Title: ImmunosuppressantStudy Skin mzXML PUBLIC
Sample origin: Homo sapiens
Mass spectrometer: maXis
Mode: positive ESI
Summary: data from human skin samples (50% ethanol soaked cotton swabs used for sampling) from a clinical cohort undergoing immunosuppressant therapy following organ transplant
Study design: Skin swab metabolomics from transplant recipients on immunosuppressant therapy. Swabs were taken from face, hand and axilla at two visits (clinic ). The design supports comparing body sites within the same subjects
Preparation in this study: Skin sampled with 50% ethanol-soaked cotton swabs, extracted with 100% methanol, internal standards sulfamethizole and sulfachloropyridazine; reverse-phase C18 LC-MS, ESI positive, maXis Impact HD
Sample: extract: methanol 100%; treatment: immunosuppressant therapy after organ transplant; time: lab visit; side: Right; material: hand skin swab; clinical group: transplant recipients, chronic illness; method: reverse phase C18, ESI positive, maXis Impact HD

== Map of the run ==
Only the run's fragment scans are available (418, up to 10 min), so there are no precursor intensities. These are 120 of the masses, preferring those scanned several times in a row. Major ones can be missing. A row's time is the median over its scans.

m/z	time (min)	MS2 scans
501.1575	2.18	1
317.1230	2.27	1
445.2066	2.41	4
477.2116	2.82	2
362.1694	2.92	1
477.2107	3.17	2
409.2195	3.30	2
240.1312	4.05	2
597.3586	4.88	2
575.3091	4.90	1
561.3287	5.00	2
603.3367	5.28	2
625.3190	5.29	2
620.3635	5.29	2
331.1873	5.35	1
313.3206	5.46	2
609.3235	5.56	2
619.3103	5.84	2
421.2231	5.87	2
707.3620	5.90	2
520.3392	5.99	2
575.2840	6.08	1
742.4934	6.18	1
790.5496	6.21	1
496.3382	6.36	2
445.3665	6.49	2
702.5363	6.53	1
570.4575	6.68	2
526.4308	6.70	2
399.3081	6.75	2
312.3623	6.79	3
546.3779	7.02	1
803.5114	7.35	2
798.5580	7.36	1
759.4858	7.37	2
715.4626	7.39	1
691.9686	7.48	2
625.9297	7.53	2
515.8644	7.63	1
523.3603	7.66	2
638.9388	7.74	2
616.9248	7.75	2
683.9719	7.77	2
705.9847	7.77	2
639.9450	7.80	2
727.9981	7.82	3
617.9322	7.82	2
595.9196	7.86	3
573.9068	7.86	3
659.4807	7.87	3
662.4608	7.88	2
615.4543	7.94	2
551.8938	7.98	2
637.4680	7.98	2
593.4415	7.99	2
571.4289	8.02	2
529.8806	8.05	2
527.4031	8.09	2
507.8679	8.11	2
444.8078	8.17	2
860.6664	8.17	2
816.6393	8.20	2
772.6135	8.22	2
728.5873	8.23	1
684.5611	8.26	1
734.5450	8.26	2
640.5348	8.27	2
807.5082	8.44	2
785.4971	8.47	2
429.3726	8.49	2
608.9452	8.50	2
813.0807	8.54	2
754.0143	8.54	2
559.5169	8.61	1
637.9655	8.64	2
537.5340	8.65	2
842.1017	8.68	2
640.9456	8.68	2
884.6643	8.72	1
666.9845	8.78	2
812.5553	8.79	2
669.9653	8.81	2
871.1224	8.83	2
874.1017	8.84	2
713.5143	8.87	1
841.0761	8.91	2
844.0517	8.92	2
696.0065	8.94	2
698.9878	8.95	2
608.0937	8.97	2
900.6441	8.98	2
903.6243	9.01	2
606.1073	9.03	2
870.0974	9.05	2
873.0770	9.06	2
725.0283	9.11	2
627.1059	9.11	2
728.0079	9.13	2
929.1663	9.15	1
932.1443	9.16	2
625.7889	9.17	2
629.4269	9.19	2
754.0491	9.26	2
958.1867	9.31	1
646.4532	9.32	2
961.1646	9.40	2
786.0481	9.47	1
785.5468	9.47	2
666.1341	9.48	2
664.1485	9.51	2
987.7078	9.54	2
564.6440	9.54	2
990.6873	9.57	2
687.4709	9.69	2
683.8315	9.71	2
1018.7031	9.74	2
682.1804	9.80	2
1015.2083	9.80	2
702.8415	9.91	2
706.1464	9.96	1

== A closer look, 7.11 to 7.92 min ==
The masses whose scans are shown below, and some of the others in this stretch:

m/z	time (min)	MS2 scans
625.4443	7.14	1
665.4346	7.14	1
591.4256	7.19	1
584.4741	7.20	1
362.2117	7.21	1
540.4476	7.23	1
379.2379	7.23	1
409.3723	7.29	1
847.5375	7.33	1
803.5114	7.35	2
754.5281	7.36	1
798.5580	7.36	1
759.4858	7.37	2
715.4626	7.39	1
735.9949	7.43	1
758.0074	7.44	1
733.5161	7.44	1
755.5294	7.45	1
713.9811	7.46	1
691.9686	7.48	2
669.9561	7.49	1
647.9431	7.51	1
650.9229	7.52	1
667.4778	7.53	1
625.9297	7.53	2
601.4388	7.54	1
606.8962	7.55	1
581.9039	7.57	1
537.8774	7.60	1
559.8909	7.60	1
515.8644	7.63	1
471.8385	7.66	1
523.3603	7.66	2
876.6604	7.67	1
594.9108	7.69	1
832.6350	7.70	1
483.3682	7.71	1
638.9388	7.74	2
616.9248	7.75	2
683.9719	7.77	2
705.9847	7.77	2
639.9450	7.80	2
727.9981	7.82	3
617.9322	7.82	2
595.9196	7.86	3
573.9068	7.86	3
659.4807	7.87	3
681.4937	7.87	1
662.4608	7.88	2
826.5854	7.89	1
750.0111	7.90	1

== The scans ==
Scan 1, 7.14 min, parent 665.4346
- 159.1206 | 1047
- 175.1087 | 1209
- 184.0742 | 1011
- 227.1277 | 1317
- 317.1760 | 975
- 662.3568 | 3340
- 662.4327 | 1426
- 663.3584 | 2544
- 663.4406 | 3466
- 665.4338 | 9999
Not annotated.

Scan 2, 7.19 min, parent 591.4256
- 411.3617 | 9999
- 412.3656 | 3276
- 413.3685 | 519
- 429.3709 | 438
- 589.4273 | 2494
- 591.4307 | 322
C35H59O7+; most likely C35H58O7 as [M+H]+. No structure assigned. Confidence 0.95.
Possible structures for C35H58O7 [M+H]+ (probability):
  CCC(CCC(C)C1CCC2C3C(=O)C=C4CC(OC5OC(CO)C(O)C(O)C5O)CCC4(C)C3CCC12C)C(C)C, p=47%
  none of these, p=53%
Peaks:
  m/z 411.3617 C29H47O+
  m/z 429.3709 C29H49O2+

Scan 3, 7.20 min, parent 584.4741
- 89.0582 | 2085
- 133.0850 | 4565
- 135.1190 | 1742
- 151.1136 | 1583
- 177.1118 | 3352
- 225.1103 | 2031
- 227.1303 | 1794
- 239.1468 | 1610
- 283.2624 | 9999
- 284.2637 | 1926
Tentative composition C30H66NO9+. This scan alone may not settle the call.

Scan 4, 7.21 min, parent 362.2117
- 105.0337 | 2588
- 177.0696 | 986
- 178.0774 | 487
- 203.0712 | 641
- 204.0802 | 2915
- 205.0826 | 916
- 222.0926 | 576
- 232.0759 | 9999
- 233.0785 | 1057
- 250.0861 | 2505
Level 3: C24H27NO2 | [M+H]+ | Octocrylene or isomer | CCCCC(CC)COC(=O)C(C#N)=C(c1ccccc1)c1ccccc1.
Peaks:
  m/z 105.0337 C7H5O+
  m/z 177.0696 C14H9+
  m/z 204.0802 C15H10N+
  m/z 232.0759 C16H10NO+
  m/z 250.0861 C16H12NO2+

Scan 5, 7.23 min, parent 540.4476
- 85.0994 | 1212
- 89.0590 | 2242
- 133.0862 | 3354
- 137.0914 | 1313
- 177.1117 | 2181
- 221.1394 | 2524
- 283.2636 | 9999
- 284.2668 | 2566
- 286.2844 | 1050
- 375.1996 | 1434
C28H62NO8+; most likely C28H58O8 as [M+NH4]+. No structure assigned. Confidence 0.74.
Possible structures for C28H58O8 [M+NH4]+ (probability):
  CCCCCCCCCCCCCCOCCOCCOCCOCCOCCOCCOCCO, p=39%
  CCCCCCCCOCCOCCOCCOCCOCCOCCOCCOCCCCCC, p=6%
  CCCCCCCCCCCCOCCOCCOCCOCCOCCOCCOCCOCC, p=3%
  none of these, p=52%
Peaks:
  m/z 283.2636 C18H35O2+

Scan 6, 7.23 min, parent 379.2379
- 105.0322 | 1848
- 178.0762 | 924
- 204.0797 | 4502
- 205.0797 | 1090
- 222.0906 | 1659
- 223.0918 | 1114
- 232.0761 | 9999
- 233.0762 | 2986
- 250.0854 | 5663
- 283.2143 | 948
Elutes with scan 4, and together they fit one molecule, C24H27NO2, as [M+H]+ there and [M+NH4]+ here. That would make the ion C24H31N2O2+.

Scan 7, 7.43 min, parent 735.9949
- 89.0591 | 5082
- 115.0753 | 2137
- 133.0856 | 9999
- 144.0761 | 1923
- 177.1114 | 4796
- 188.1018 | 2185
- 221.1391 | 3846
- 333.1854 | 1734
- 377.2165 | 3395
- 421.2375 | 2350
Fragments with one fitting formula: 144.0761 C5H10N3O2+, 89.0591 C4H9O2+.

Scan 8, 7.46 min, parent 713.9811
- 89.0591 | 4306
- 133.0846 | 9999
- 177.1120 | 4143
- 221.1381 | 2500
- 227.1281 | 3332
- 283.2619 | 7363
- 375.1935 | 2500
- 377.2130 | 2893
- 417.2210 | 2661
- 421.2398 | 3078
Fragments with one fitting formula: 89.0591 C4H9O2+.

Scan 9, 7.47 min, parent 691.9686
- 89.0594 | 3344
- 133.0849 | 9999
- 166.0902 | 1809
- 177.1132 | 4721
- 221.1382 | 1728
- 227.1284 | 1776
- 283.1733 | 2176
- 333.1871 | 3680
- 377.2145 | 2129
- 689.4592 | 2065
Fragments with one fitting formula: 89.0594 C4H9O2+.

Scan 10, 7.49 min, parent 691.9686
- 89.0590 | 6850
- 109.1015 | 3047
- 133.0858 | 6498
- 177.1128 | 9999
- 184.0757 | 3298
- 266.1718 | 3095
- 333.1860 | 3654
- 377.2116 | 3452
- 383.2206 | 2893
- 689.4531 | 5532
Fragments with one fitting formula: 109.1015 C8H13+, 89.0590 C4H9O2+.

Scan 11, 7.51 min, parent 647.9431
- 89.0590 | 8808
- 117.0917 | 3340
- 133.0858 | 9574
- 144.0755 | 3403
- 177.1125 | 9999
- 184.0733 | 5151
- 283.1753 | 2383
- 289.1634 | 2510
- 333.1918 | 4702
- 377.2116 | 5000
Fragments with one fitting formula: 117.0917 C6H13O2+, 89.0590 C4H9O2+.

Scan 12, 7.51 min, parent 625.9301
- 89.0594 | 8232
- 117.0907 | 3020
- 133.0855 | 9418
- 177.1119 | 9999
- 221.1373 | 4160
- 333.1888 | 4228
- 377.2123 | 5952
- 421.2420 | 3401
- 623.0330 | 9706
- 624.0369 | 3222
Fragments with one fitting formula: 89.0594 C4H9O2+.

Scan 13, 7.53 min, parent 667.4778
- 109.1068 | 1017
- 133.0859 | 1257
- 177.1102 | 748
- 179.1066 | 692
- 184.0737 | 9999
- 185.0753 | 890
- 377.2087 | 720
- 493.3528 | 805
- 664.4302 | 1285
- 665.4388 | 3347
Tentative composition C37H68N2O6P+. Confidence 0.62.
Peaks:
  m/z 179.1066 C11H15O2+
  m/z 184.0737 C5H15NO4P+

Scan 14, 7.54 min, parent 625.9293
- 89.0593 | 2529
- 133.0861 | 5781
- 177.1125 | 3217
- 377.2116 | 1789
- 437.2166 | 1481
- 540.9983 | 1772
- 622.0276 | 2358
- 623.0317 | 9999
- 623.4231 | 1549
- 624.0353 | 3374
Fragments with one fitting formula: 89.0593 C4H9O2+.

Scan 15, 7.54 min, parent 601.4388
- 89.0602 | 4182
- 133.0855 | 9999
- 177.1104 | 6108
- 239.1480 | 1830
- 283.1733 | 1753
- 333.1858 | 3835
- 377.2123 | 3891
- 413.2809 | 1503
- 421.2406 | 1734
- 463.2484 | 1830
Fragments with one fitting formula: 89.0602 C4H9O2+.

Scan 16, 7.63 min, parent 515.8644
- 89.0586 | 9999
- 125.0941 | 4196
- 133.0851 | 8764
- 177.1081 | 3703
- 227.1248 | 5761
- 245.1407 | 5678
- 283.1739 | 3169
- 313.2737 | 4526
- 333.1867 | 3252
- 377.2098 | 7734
No confident match or formula.

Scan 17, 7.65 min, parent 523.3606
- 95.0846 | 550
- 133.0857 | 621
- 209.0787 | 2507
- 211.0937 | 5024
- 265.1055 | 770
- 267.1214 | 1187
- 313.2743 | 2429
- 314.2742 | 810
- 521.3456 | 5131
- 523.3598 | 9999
The ion is C28H52NaO7+. Confidence 0.98. Class: Glycerolipids. This scan alone may not settle the call.
Peaks:
  m/z 95.0846 C7H11+
  m/z 209.0787 C9H14NaO4+
  m/z 211.0937 C9H16NaO4+
  m/z 313.2743 C19H37O3+
  m/z 523.3598 C28H52NaO7+ (precursor)

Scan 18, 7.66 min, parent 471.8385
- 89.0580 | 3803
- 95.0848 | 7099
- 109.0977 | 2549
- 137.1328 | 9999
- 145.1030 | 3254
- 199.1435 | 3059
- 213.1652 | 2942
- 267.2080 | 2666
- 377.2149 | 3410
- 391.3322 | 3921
Fragments with one fitting formula: 137.1328 C10H17+, 95.0848 C7H11+.

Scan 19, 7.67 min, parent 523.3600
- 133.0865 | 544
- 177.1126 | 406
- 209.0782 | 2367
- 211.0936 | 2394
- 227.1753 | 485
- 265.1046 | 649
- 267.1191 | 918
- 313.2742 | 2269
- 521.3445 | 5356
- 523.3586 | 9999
The ion is C28H52NaO7+. Confidence 1.00. Class: Glycerolipids.
Peaks:
  m/z 209.0782 C9H14NaO4+
  m/z 211.0936 C9H16NaO4+
  m/z 265.1046 C12H18NaO5+
  m/z 267.1191 C12H20NaO5+
  m/z 313.2742 C19H37O3+
  m/z 523.3586 C28H52NaO7+ (precursor)

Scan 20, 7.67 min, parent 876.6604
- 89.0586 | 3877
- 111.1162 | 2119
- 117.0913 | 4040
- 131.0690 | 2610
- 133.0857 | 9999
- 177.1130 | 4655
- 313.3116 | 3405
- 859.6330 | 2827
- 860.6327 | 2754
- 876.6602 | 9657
The ion is C44H94NO15+. Confidence 0.93.
Peaks:
  m/z 111.1162 C8H15+
  m/z 117.0913 C6H13O2+
  m/z 133.0857 C6H13O3+
  m/z 177.1130 C8H17O4+
  m/z 313.3116 C20H41O2+
  m/z 859.6330 C44H91O15+ (loss of NH3)
  m/z 860.6327 C43H90NO15+ (loss of CH4)
  m/z 876.6602 C44H94NO15+ (precursor)

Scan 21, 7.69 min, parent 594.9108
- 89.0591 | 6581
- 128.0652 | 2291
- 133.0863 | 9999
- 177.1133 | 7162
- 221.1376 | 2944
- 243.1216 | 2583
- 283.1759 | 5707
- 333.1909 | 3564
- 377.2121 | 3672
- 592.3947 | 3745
Fragments with one fitting formula: 133.0863 C6H13O3+, 89.0591 C4H9O2+.

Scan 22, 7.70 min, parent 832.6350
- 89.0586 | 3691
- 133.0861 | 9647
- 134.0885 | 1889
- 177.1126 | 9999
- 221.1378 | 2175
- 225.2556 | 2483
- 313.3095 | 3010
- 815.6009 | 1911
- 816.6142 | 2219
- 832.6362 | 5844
C42H90NO14+; most likely C42H86O14 as [M+NH4]+. No structure assigned. Confidence 0.78.
Possible structures for C42H86O14 [M+NH4]+ (probability):
  CCCCCCCCCCCCCCCCOCCOCCOCCOCCOCCOCCOCCOCCOCCOCCOCCOCCOCCO, p=26%
  none of these, p=74%
Peaks:
  m/z 133.0861 C6H13O3+
  m/z 177.1126 C8H17O4+
  m/z 221.1378 C10H21O5+
  m/z 313.3095 C20H41O2+
  m/z 832.6362 C42H90NO14+ (precursor)

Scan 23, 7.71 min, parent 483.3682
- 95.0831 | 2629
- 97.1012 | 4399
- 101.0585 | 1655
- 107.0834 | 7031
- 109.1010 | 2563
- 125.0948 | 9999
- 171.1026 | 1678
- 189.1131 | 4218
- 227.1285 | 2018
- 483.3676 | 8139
Tentative composition C28H51O6+.

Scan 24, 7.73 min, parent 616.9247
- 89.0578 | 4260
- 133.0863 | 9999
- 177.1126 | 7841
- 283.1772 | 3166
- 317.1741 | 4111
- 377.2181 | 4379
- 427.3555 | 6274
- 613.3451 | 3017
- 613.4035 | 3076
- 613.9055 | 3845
Fragments with one fitting formula: 133.0863 C6H13O3+.

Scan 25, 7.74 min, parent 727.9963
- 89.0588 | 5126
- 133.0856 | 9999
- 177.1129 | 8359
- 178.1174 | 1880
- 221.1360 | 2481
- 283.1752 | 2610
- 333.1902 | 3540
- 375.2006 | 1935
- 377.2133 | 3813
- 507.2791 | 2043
Fragments with one fitting formula: 89.0588 C4H9O2+.

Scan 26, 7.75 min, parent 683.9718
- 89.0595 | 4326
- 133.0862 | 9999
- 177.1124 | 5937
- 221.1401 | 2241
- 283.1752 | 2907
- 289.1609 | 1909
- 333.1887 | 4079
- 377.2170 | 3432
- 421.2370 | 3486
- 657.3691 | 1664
Fragments with one fitting formula: 89.0595 C4H9O2+.

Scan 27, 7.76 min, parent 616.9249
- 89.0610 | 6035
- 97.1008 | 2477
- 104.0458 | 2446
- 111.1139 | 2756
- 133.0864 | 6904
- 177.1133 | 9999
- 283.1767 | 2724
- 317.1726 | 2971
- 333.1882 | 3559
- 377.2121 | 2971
Fragments with one fitting formula: 133.0864 C6H13O3+, 97.1008 C7H13+.

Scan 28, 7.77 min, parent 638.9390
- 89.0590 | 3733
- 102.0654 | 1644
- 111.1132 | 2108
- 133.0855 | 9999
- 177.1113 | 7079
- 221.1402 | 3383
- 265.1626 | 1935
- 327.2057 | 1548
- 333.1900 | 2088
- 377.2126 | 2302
Fragments with one fitting formula: 102.0654 C3H8N3O+, 89.0590 C4H9O2+.

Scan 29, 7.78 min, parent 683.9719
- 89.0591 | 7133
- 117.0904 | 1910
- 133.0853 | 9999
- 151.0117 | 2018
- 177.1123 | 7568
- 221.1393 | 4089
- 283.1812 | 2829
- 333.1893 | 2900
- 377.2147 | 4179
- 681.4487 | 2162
Fragments with one fitting formula: 89.0591 C4H9O2+.

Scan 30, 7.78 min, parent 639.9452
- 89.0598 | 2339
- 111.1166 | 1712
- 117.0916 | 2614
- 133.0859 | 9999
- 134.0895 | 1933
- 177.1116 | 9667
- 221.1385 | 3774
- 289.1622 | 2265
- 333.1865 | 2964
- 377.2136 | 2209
Fragments with one fitting formula: 117.0916 C6H13O2+, 111.1166 C8H15+, 89.0598 C4H9O2+.

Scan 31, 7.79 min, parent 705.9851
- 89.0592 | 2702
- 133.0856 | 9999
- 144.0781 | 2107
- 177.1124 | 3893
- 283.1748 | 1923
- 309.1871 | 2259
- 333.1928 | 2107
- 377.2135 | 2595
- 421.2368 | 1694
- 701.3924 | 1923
Fragments with one fitting formula: 89.0592 C4H9O2+.

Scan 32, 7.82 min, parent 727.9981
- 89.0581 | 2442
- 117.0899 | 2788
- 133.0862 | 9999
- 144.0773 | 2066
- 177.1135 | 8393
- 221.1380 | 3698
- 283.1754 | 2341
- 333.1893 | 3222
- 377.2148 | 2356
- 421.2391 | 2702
Not annotated.

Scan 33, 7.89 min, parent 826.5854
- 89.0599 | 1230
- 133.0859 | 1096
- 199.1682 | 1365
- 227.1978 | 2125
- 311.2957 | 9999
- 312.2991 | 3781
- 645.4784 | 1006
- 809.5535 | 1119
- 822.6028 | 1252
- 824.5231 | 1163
Fragments with one fitting formula: 89.0599 C4H9O2+.

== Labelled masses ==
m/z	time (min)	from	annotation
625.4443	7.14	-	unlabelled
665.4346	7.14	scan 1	unlabelled
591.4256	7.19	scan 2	probably C35H58O7 [M+H]+
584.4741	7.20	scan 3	tentatively C30H66NO9+
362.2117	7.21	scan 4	tentatively Octocrylene or an isomer, C24H27NO2 [M+H]+, usually a lab contaminant
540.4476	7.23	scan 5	probably C28H58O8 [M+NH4]+
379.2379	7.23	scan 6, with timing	probably [M+NH4]+ of the molecule that gives 362.2117 (tentatively Octocrylene or an isomer), usually a lab contaminant
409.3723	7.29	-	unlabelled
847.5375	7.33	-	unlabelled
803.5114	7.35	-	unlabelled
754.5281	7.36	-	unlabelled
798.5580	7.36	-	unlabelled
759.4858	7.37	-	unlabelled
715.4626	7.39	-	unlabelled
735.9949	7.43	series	likely a PEG-type polymer or detergent, one of a series 44.026 Da apart in neutral mass
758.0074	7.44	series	likely a PEG-type polymer or detergent, one of a series 44.026 Da apart in neutral mass
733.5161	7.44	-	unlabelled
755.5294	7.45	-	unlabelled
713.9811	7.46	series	likely a PEG-type polymer or detergent, one of a series 44.026 Da apart in neutral mass
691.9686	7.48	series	likely a PEG-type polymer or detergent, one of a series 44.026 Da apart in neutral mass
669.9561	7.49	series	likely a PEG-type polymer or detergent, one of a series 44.026 Da apart in neutral mass
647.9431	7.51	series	likely a PEG-type polymer or detergent, one of a series 44.026 Da apart in neutral mass
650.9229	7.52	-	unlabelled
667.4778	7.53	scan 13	tentatively C37H68N2O6P+
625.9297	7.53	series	likely a PEG-type polymer or detergent, one of a series 44.026 Da apart in neutral mass
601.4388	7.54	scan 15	unlabelled
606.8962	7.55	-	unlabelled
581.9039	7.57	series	likely a PEG-type polymer or detergent, one of a series 44.026 Da apart in neutral mass
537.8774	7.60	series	likely a PEG-type polymer or detergent, one of a series 44.026 Da apart in neutral mass
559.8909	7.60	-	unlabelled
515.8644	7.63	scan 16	unlabelled
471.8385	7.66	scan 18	unlabelled
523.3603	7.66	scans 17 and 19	probably C28H52NaO7+
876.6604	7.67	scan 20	C44H94NO15+
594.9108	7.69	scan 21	unlabelled
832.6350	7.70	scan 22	probably C42H86O14 [M+NH4]+
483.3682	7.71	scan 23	tentatively C28H51O6+
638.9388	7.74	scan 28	unlabelled
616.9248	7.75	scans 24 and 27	unlabelled
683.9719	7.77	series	likely a PEG-type polymer or detergent, one of a series 44.026 Da apart in neutral mass
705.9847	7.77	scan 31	unlabelled
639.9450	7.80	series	likely a PEG-type polymer or detergent, one of a series 44.026 Da apart in neutral mass
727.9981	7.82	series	likely a PEG-type polymer or detergent, one of a series 44.026 Da apart in neutral mass
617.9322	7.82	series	likely a PEG-type polymer or detergent, one of a series 44.026 Da apart in neutral mass
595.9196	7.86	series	likely a PEG-type polymer or detergent, one of a series 44.026 Da apart in neutral mass
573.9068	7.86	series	likely a PEG-type polymer or detergent, one of a series 44.026 Da apart in neutral mass
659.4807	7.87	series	likely a PEG-type polymer or detergent, one of a series 44.026 Da apart in neutral mass
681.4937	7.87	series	likely a PEG-type polymer or detergent, one of a series 44.026 Da apart in neutral mass
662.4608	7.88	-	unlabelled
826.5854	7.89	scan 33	unlabelled
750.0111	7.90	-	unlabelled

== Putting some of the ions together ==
- At 7.21 min, 2 masses probably come from one molecule, tentatively Octocrylene or an isomer (C24H27NO2), usually a lab contaminant: 362.2117 [M+H]+ and 379.2379 [M+NH4]+.